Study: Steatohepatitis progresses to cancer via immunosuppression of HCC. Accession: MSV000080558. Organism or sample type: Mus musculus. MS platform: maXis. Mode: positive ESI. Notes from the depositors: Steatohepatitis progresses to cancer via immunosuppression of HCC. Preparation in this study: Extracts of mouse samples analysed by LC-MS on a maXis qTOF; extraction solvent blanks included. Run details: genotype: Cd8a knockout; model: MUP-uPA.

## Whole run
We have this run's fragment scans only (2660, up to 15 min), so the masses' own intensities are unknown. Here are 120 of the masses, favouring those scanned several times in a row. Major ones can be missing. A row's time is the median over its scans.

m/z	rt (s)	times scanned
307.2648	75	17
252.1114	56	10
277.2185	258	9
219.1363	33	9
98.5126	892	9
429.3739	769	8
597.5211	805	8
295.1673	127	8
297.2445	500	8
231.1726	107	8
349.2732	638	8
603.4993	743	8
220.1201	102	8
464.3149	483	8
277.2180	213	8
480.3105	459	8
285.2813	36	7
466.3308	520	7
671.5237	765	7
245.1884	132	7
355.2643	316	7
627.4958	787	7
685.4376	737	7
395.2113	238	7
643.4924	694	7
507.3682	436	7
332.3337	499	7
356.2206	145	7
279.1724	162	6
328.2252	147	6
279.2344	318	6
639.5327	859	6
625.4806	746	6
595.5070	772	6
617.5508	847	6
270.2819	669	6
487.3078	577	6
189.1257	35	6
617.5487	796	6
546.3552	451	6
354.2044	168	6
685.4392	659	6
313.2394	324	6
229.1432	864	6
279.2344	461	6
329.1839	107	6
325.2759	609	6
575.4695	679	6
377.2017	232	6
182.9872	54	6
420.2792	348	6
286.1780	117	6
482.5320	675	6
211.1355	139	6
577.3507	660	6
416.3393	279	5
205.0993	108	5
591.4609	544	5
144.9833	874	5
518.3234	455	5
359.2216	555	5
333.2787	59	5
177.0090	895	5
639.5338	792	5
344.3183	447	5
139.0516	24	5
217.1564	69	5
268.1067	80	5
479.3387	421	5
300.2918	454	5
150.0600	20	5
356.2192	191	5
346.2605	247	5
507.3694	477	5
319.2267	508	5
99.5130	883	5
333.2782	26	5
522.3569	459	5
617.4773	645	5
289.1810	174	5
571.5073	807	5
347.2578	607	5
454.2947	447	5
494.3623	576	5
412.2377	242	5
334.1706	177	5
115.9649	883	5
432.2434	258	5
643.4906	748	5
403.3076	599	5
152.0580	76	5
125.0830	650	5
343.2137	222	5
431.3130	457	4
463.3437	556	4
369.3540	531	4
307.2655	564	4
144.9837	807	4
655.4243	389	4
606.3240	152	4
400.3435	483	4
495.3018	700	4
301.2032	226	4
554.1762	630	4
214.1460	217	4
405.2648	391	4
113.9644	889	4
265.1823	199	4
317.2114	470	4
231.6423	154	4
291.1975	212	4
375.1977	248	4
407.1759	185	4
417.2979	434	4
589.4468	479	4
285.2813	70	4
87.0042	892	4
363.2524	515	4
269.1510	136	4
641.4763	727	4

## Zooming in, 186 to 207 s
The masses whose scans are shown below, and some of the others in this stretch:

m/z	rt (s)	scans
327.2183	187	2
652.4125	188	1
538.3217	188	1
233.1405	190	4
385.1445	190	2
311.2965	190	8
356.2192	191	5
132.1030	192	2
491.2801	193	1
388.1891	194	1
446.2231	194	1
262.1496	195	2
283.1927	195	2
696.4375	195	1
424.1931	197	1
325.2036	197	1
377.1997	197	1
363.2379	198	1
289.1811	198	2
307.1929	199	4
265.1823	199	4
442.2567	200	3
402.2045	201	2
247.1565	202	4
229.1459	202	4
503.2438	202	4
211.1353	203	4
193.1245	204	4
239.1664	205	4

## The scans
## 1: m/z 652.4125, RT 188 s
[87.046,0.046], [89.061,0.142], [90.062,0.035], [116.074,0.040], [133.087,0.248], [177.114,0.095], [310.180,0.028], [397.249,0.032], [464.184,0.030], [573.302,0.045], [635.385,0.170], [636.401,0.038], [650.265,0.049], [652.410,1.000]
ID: The ion is C28H62NO15+. Class: Organooxygen compounds.
Peak assignments:
  89.061 C4H9O2+
  133.087 C6H13O3+
  310.180 C20H24NO2+
  635.385 C28H59O15+ (NH3 lost)
  652.410 C28H62NO15+ precursor

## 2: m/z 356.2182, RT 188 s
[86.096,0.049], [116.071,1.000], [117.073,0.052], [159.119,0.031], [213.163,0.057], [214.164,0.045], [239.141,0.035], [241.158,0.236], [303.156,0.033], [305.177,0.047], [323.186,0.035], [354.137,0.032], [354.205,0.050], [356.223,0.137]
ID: Tentative composition C17H30N3O5+. A better scan would help confirm this.
Peak assignments:
  86.096 C5H12N+
  116.071 C5H10NO2+
  213.163 C16H21+

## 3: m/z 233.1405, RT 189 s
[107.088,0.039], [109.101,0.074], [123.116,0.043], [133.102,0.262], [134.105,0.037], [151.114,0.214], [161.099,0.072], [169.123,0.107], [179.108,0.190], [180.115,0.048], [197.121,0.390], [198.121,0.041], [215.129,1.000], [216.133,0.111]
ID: Likely formula C11H20O5 ([M+H]+, ion C11H21O5+).
Possible structures for C11H20O5 [M+H]+ (probability):
  3-hydroxyundecanedioic acid, O=C(O)CCCCCCCC(O)CC(=O)O 0.19
  something else 0.81
Peak assignments:
  109.101 C8H13+
  123.116 C9H15+
  133.102 C10H13+
  169.123 C10H17O2+ (CH2O2 + H2O lost)
  179.108 C11H15O2+ (3 H2O lost)
  215.129 C11H19O4+ (H2O lost)

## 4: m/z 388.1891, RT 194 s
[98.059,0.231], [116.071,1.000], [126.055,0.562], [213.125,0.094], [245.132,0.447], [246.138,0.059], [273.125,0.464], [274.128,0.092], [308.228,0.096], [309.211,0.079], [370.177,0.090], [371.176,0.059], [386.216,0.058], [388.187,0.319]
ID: Likely formula C20H25N3O5 ([M+H]+, ion C20H26N3O5+). Class: Carboxylic acids and derivatives.
Possible structures for C20H25N3O5 [M+H]+ (probability):
  O=CN1CCCC1C(=O)NC(Cc1ccccc1)C(=O)N1CCCC1C(=O)O (in silico) 0.20
  something else 0.80
Peak assignments:
  98.059 C5H8NO+
  116.071 C5H10NO2+
  126.055 C6H8NO2+
  245.132 C19H17+
  273.125 C15H17N2O3+
  370.177 C20H24N3O4+ (H2O lost)
  388.187 C20H26N3O5+ precursor

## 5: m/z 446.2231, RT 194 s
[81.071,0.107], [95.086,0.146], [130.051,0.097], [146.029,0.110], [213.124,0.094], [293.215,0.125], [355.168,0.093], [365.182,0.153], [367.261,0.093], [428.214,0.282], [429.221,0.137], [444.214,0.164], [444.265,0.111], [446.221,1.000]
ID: Losses from the precursor: H2O to 428.214. Small ions: 95.086 C7H11+, 81.071 C6H9+.

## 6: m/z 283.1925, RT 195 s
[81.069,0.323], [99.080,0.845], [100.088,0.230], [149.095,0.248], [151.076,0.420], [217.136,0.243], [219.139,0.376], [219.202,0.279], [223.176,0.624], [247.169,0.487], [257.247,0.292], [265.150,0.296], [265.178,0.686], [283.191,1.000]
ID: No confident match or formula.

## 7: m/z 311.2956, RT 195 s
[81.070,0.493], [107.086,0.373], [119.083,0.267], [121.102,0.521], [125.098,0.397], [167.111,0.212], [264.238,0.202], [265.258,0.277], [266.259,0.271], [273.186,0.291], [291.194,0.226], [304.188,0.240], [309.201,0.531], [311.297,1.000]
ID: Tentative composition C20H39O2+. A better scan would help confirm this. Much of the strong signal is not assigned to this ion.

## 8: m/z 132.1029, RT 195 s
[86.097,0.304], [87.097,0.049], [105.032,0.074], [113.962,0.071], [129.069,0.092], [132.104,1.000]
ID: Losses from the precursor: CH2O2 to 86.097. Small ions: 86.097 C5H12N+. Possible markers: 86.097 (leucine or isoleucine immonium).

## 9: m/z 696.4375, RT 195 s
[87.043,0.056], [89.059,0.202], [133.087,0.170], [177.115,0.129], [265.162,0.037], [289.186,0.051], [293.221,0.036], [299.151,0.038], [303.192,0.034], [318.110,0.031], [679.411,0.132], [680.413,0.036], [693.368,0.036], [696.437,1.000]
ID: Tentative composition C30H66NO16+.
Peak assignments:
  87.043 C4H7O2+
  89.059 C4H9O2+
  133.087 C6H13O3+
  265.162 C12H25O6+
  299.151 C15H23O6+
  303.192 C19H27O3+
  679.411 C30H63O16+ (NH3 lost)
  696.437 C30H66NO16+ precursor

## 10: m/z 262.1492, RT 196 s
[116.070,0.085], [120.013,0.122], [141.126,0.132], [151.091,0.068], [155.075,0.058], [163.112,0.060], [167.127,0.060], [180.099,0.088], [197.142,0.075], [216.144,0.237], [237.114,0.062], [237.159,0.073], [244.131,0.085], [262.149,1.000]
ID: Losses from the precursor: CH2O2 to 216.144. Small ions: 116.070 C5H10NO2+.

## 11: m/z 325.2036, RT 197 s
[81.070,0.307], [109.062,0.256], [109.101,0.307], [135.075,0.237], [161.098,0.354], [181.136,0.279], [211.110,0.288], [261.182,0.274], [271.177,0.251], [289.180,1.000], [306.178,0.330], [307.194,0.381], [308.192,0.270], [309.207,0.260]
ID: Losses from the precursor: H2O to 307.194, 2 H2O to 289.180. Small ions: 81.070 C6H9+. Tentative formulas, best first: C17H30N2O2P+ 0.12.

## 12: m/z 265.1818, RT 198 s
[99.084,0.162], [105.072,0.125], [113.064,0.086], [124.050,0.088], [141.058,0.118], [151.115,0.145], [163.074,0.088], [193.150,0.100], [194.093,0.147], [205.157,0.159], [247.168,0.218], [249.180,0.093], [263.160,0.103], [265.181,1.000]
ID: Tentative composition C16H25O3+.

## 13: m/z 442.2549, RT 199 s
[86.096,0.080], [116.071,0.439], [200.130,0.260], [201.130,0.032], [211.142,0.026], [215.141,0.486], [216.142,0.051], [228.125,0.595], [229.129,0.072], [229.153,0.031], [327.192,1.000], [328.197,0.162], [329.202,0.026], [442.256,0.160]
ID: [M+H]+ of C21H35N3O7; a weak lead is COC(=O)CCC(=O)NC(CC(C)C)C(=O)NC(C(=O)N1CCCC1C(=O)O)C(C)C or something close to it. Class: Carboxylic acids and derivatives.
Possible structures for C21H35N3O7 [M+H]+ (probability):
  COC(=O)CCC(=O)NC(CC(C)C)C(=O)NC(C(=O)N1CCCC1C(=O)O)C(C)C 0.11
  CC(C)CC(NC(=O)CCCC(=O)O)C(=O)NC(C(=O)N1CCCC1C(=O)O)C(C)C (in silico) 0.03
  something else 0.86
Peak assignments:
  86.096 C5H12N+
  116.071 C5H10NO2+
  200.130 C10H18NO3+
  327.192 C16H27N2O5+
  442.256 C21H36N3O7+ precursor

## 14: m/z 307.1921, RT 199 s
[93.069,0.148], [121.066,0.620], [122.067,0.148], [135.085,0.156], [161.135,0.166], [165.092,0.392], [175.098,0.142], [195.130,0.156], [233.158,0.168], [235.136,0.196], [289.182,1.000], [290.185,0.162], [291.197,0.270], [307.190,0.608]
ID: Tentative composition C18H27O4+.
Peak assignments:
  93.069 C7H9+
  121.066 C8H9O+
  165.092 C10H13O2+
  289.182 C18H25O3+ (H2O lost)
  307.190 C18H27O4+ precursor

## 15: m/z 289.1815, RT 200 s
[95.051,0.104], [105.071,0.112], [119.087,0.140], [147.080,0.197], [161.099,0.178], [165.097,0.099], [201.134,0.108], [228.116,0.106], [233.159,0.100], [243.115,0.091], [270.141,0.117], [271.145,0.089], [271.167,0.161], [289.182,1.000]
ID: Tentative composition C18H25O3+.

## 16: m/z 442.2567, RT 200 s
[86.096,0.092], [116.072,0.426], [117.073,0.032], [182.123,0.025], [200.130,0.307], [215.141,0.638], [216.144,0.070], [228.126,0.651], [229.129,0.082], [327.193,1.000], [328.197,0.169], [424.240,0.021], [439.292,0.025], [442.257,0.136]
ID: [M+H]+ of C21H35N3O7; a weak lead is COC(=O)CCC(=O)NC(CC(C)C)C(=O)NC(C(=O)N1CCCC1C(=O)O)C(C)C or something close to it. Class: Carboxylic acids and derivatives.
Possible structures for C21H35N3O7 [M+H]+ (probability):
  COC(=O)CCC(=O)NC(CC(C)C)C(=O)NC(C(=O)N1CCCC1C(=O)O)C(C)C 0.11
  CC(C)CC(NC(=O)CCCC(=O)O)C(=O)NC(C(=O)N1CCCC1C(=O)O)C(C)C (in silico) 0.03
  something else 0.86
Peak assignments:
  86.096 C5H12N+
  116.072 C5H10NO2+
  442.257 C21H36N3O7+ precursor

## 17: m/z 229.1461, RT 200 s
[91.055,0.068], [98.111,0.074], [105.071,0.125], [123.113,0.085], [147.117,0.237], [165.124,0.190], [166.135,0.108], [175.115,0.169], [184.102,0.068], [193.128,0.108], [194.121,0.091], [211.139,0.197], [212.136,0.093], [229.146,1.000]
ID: Losses from the precursor: 3 H2O to 175.115.

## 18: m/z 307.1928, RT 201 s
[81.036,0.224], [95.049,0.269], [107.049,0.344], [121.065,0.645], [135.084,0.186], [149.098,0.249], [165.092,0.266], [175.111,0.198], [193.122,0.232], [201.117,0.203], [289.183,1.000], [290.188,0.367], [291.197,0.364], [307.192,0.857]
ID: Tentative composition C18H27O4+. The call may need more than this one scan.
Peak assignments:
  95.049 C6H7O+
  107.049 C7H7O+
  121.065 C8H9O+
  149.098 C10H13O+
  165.092 C10H13O2+
  175.111 C12H15O+
  193.122 C12H17O2+
  307.192 C18H27O4+ precursor

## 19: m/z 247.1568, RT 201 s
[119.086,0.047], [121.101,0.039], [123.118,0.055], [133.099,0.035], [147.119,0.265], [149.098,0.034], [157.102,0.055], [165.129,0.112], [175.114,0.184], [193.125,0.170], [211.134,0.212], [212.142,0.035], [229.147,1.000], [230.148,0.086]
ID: Tentative composition C12H23O5+. A better scan would help confirm this.

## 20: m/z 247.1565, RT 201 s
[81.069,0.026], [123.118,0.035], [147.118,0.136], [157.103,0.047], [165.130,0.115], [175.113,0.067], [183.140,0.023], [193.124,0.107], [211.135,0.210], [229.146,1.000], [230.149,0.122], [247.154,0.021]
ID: Likely formula C12H22O5 ([M+H]+, ion C12H23O5+).

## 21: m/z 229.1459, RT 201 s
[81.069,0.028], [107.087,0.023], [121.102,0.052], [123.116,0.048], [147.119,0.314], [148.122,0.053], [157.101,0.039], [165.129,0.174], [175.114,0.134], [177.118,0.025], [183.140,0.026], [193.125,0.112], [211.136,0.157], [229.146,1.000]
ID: Comes out with scan 20, and together they fit one molecule, C12H22O5, as [M+H]+ there and [M+H-H2O]+ here. Without that clue: Losses from the precursor: H2O to 211.136, 2 H2O to 193.125, 3 H2O to 175.114, CH2O2 + H2O to 165.129. Small ions: 121.102 C9H13+.

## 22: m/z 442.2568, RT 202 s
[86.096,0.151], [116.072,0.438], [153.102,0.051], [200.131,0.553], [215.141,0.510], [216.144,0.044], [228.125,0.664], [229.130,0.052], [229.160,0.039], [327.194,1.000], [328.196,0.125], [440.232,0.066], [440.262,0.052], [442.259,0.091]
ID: [M+H]+ of C21H35N3O7; a weak lead is COC(=O)CCC(=O)NC(CC(C)C)C(=O)NC(C(=O)N1CCCC1C(=O)O)C(C)C or something close to it. Class: Carboxylic acids and derivatives.
Possible structures for C21H35N3O7 [M+H]+ (probability):
  COC(=O)CCC(=O)NC(CC(C)C)C(=O)NC(C(=O)N1CCCC1C(=O)O)C(C)C 0.11
  CC(C)CC(NC(=O)CCCC(=O)O)C(=O)NC(C(=O)N1CCCC1C(=O)O)C(C)C (in silico) 0.03
  something else 0.86
Peak assignments:
  86.096 C5H12N+
  116.072 C5H10NO2+
  153.102 C8H13N2O+
  228.125 C11H18NO4+
  442.259 C21H36N3O7+ precursor

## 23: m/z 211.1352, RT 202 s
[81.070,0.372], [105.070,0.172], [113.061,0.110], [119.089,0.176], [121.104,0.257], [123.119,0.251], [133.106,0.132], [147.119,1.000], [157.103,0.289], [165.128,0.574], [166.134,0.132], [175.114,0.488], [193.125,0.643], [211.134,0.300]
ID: Appears at about the same time as scan 20, and the two masses fit one molecule, C12H22O5, as [M+H]+ there and [M+H-2H2O]+ here. So this ion is probably C12H19O3+.

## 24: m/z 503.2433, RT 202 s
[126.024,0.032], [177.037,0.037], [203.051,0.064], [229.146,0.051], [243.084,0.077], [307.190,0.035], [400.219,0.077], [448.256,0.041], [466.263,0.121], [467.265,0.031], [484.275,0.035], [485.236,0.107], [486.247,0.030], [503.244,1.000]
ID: Tentative composition C26H40NaO6S+. Another ion of the same compound would help confirm this.
Peak assignments:
  485.236 C26H38NaO5S+ (H2O lost)
  503.244 C26H40NaO6S+ precursor

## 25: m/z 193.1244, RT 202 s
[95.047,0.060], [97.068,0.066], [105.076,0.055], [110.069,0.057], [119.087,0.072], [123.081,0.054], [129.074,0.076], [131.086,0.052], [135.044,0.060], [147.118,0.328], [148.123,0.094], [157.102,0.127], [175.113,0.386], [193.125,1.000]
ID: Losses from the precursor: H2O to 175.113, 2 H2O to 157.102, CH2O2 to 147.118.

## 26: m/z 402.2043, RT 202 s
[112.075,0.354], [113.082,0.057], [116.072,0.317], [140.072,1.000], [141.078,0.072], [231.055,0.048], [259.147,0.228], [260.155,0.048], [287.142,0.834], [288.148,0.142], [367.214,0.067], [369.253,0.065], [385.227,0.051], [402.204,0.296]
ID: Likely formula C21H27N3O5 ([M+H]+, ion C21H28N3O5+). Class: Polypeptides.
Possible structures for C21H27N3O5 [M+H]+ (probability):
  CC(=O)N1CCCC1C(=O)NC(Cc1ccccc1)C(=O)N1CCCC1C(=O)O (in silico) 0.23
  something else 0.77
Peak assignments:
  112.075 C6H10NO+
  116.072 C5H10NO2+
  259.147 C20H19+
  402.204 C21H28N3O5+ precursor

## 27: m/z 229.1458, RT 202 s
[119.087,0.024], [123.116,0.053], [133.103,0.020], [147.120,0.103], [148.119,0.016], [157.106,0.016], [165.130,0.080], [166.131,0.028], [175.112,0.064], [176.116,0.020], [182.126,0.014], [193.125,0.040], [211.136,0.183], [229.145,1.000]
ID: Comes out with scan 20, and together they fit one molecule, C12H22O5, as [M+H]+ there and [M+H-H2O]+ here. The ion is then C12H21O4+.

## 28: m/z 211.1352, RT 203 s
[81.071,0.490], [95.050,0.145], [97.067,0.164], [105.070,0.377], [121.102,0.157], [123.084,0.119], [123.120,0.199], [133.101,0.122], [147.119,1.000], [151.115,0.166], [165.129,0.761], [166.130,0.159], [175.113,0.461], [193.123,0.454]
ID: Comes out with scan 20, and the two masses fit one molecule, C12H22O5, as [M+H]+ there and [M+H-2H2O]+ here. So this ion is probably C12H19O3+.

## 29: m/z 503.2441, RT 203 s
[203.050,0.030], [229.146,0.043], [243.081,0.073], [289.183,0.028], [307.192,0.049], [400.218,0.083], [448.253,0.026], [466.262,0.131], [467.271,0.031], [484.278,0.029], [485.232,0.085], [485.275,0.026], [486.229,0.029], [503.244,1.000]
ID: Tentative composition C26H40NaO6S+. Another ion of the same compound would help confirm this.
Peak assignments:
  229.146 C12H21O4+
  289.183 C15H29O3S+
  485.232 C26H38NaO5S+ (H2O lost)
  503.244 C26H40NaO6S+ precursor

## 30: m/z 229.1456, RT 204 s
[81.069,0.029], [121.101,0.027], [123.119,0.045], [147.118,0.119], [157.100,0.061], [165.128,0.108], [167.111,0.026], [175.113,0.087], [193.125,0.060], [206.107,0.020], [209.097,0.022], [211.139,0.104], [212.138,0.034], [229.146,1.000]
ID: Appears at about the same time as scan 20, and the two masses fit one molecule, C12H22O5, as [M+H]+ there and [M+H-H2O]+ here. So this ion is probably C12H21O4+.

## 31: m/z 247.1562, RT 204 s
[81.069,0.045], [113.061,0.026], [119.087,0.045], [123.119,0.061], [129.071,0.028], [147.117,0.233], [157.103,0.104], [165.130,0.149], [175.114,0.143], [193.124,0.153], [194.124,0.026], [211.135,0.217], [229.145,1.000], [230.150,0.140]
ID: Likely formula C12H22O5 ([M+H]+, ion C12H23O5+).
Peak assignments:
  81.069 C6H9+
  119.087 C9H11+
  147.117 C11H15+
  157.103 C12H13+
  193.124 C12H17O2+ (3 H2O lost)
  211.135 C12H19O3+ (2 H2O lost)
  229.145 C12H21O4+ (H2O lost)

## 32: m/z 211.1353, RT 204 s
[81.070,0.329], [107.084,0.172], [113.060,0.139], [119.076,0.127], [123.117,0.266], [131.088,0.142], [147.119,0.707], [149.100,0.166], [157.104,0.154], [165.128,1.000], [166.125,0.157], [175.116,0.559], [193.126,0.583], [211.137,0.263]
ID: Appears at about the same time as scan 20, and the two masses fit one molecule, C12H22O5, as [M+H]+ there and [M+H-2H2O]+ here. Without that clue: Losses from the precursor: 2 H2O to 175.116, 3 H2O to 157.104, CH2O2 + H2O to 147.119. Small ions: 123.117 C9H15+, 81.070 C6H9+.

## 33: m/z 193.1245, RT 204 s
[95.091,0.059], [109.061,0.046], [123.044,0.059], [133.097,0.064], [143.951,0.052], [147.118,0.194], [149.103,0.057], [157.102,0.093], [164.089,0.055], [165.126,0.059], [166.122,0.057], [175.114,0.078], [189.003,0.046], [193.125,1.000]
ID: Losses from the precursor: H2O to 175.114, 2 H2O to 157.102, CH2O2 to 147.118.

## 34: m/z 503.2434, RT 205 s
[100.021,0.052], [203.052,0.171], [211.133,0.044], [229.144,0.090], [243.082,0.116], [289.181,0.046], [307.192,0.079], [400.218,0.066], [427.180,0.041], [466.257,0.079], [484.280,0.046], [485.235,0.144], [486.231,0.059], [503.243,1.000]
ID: Tentative composition C26H40NaO6S+. Another ion of the same compound would help confirm this.
Peak assignments:
  211.133 C12H19O3+
  229.144 C12H21O4+
  485.235 C26H38NaO5S+ (H2O lost)
  503.243 C26H40NaO6S+ precursor

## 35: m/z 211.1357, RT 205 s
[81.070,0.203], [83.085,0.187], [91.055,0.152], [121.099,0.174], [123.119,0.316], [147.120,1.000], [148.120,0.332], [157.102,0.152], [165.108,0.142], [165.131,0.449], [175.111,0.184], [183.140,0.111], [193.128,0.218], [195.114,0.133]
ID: Appears at about the same time as scan 20, and the two masses fit one molecule, C12H22O5, as [M+H]+ there and [M+H-2H2O]+ here. Without that clue: Losses from the precursor: CO to 183.140, CH2O2 to 165.131, CH2O2 + H2O to 147.120.

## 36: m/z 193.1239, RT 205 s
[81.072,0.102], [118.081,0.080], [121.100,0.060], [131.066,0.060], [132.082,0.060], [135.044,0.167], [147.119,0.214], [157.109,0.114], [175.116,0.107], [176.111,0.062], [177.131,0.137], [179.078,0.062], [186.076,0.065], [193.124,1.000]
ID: The ion is C12H17O2+. A better scan would help confirm this.

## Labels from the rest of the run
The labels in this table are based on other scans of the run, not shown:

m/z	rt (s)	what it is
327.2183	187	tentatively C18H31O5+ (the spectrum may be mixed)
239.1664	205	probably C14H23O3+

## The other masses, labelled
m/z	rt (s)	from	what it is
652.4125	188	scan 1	C28H62NO15+, in a PEG-type series, so probably a contaminant
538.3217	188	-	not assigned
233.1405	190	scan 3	probably C11H20O5 [M+H]+
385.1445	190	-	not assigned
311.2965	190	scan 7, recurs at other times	tentatively C20H39O2+ (the spectrum may be mixed) (perhaps background, or a peak's tail)
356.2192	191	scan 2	tentatively C17H30N3O5+
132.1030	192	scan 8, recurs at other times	not assigned (perhaps background, or a peak's tail)
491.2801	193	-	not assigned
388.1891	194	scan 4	probably C20H25N3O5 [M+H]+
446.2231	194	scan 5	not assigned
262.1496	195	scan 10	not assigned
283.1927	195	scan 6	not assigned
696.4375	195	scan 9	tentatively C30H66NO16+, in a PEG-type series, so probably a contaminant
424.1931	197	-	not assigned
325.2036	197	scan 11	not assigned
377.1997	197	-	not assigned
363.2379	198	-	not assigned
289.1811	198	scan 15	tentatively C18H25O3+
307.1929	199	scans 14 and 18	tentatively C18H27O4+
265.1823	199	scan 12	tentatively C16H25O3+
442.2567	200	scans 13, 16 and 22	tentatively COC(=O)CCC(=O)NC(CC(C)C)C(=O)NC(C(=O)N1CCCC1C(=O)O)C(C)C or an isomer, C21H35N3O7 [M+H]+
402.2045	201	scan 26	probably C21H27N3O5 [M+H]+
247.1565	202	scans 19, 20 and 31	probably C12H22O5 [M+H]+
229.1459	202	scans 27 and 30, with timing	probably [M+H-H2O]+ of the molecule that gives 247.1565 (C12H22O5)
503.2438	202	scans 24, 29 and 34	tentatively C26H40NaO6S+
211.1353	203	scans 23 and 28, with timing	probably [M+H-2H2O]+ of the molecule that gives 247.1565 (C12H22O5)
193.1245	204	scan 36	probably C12H17O2+

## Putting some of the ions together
- At 202 s, 3 masses probably come from one molecule, C12H22O5: 247.1565 [M+H]+, 229.1459 [M+H-H2O]+ and 211.1353 [M+H-2H2O]+.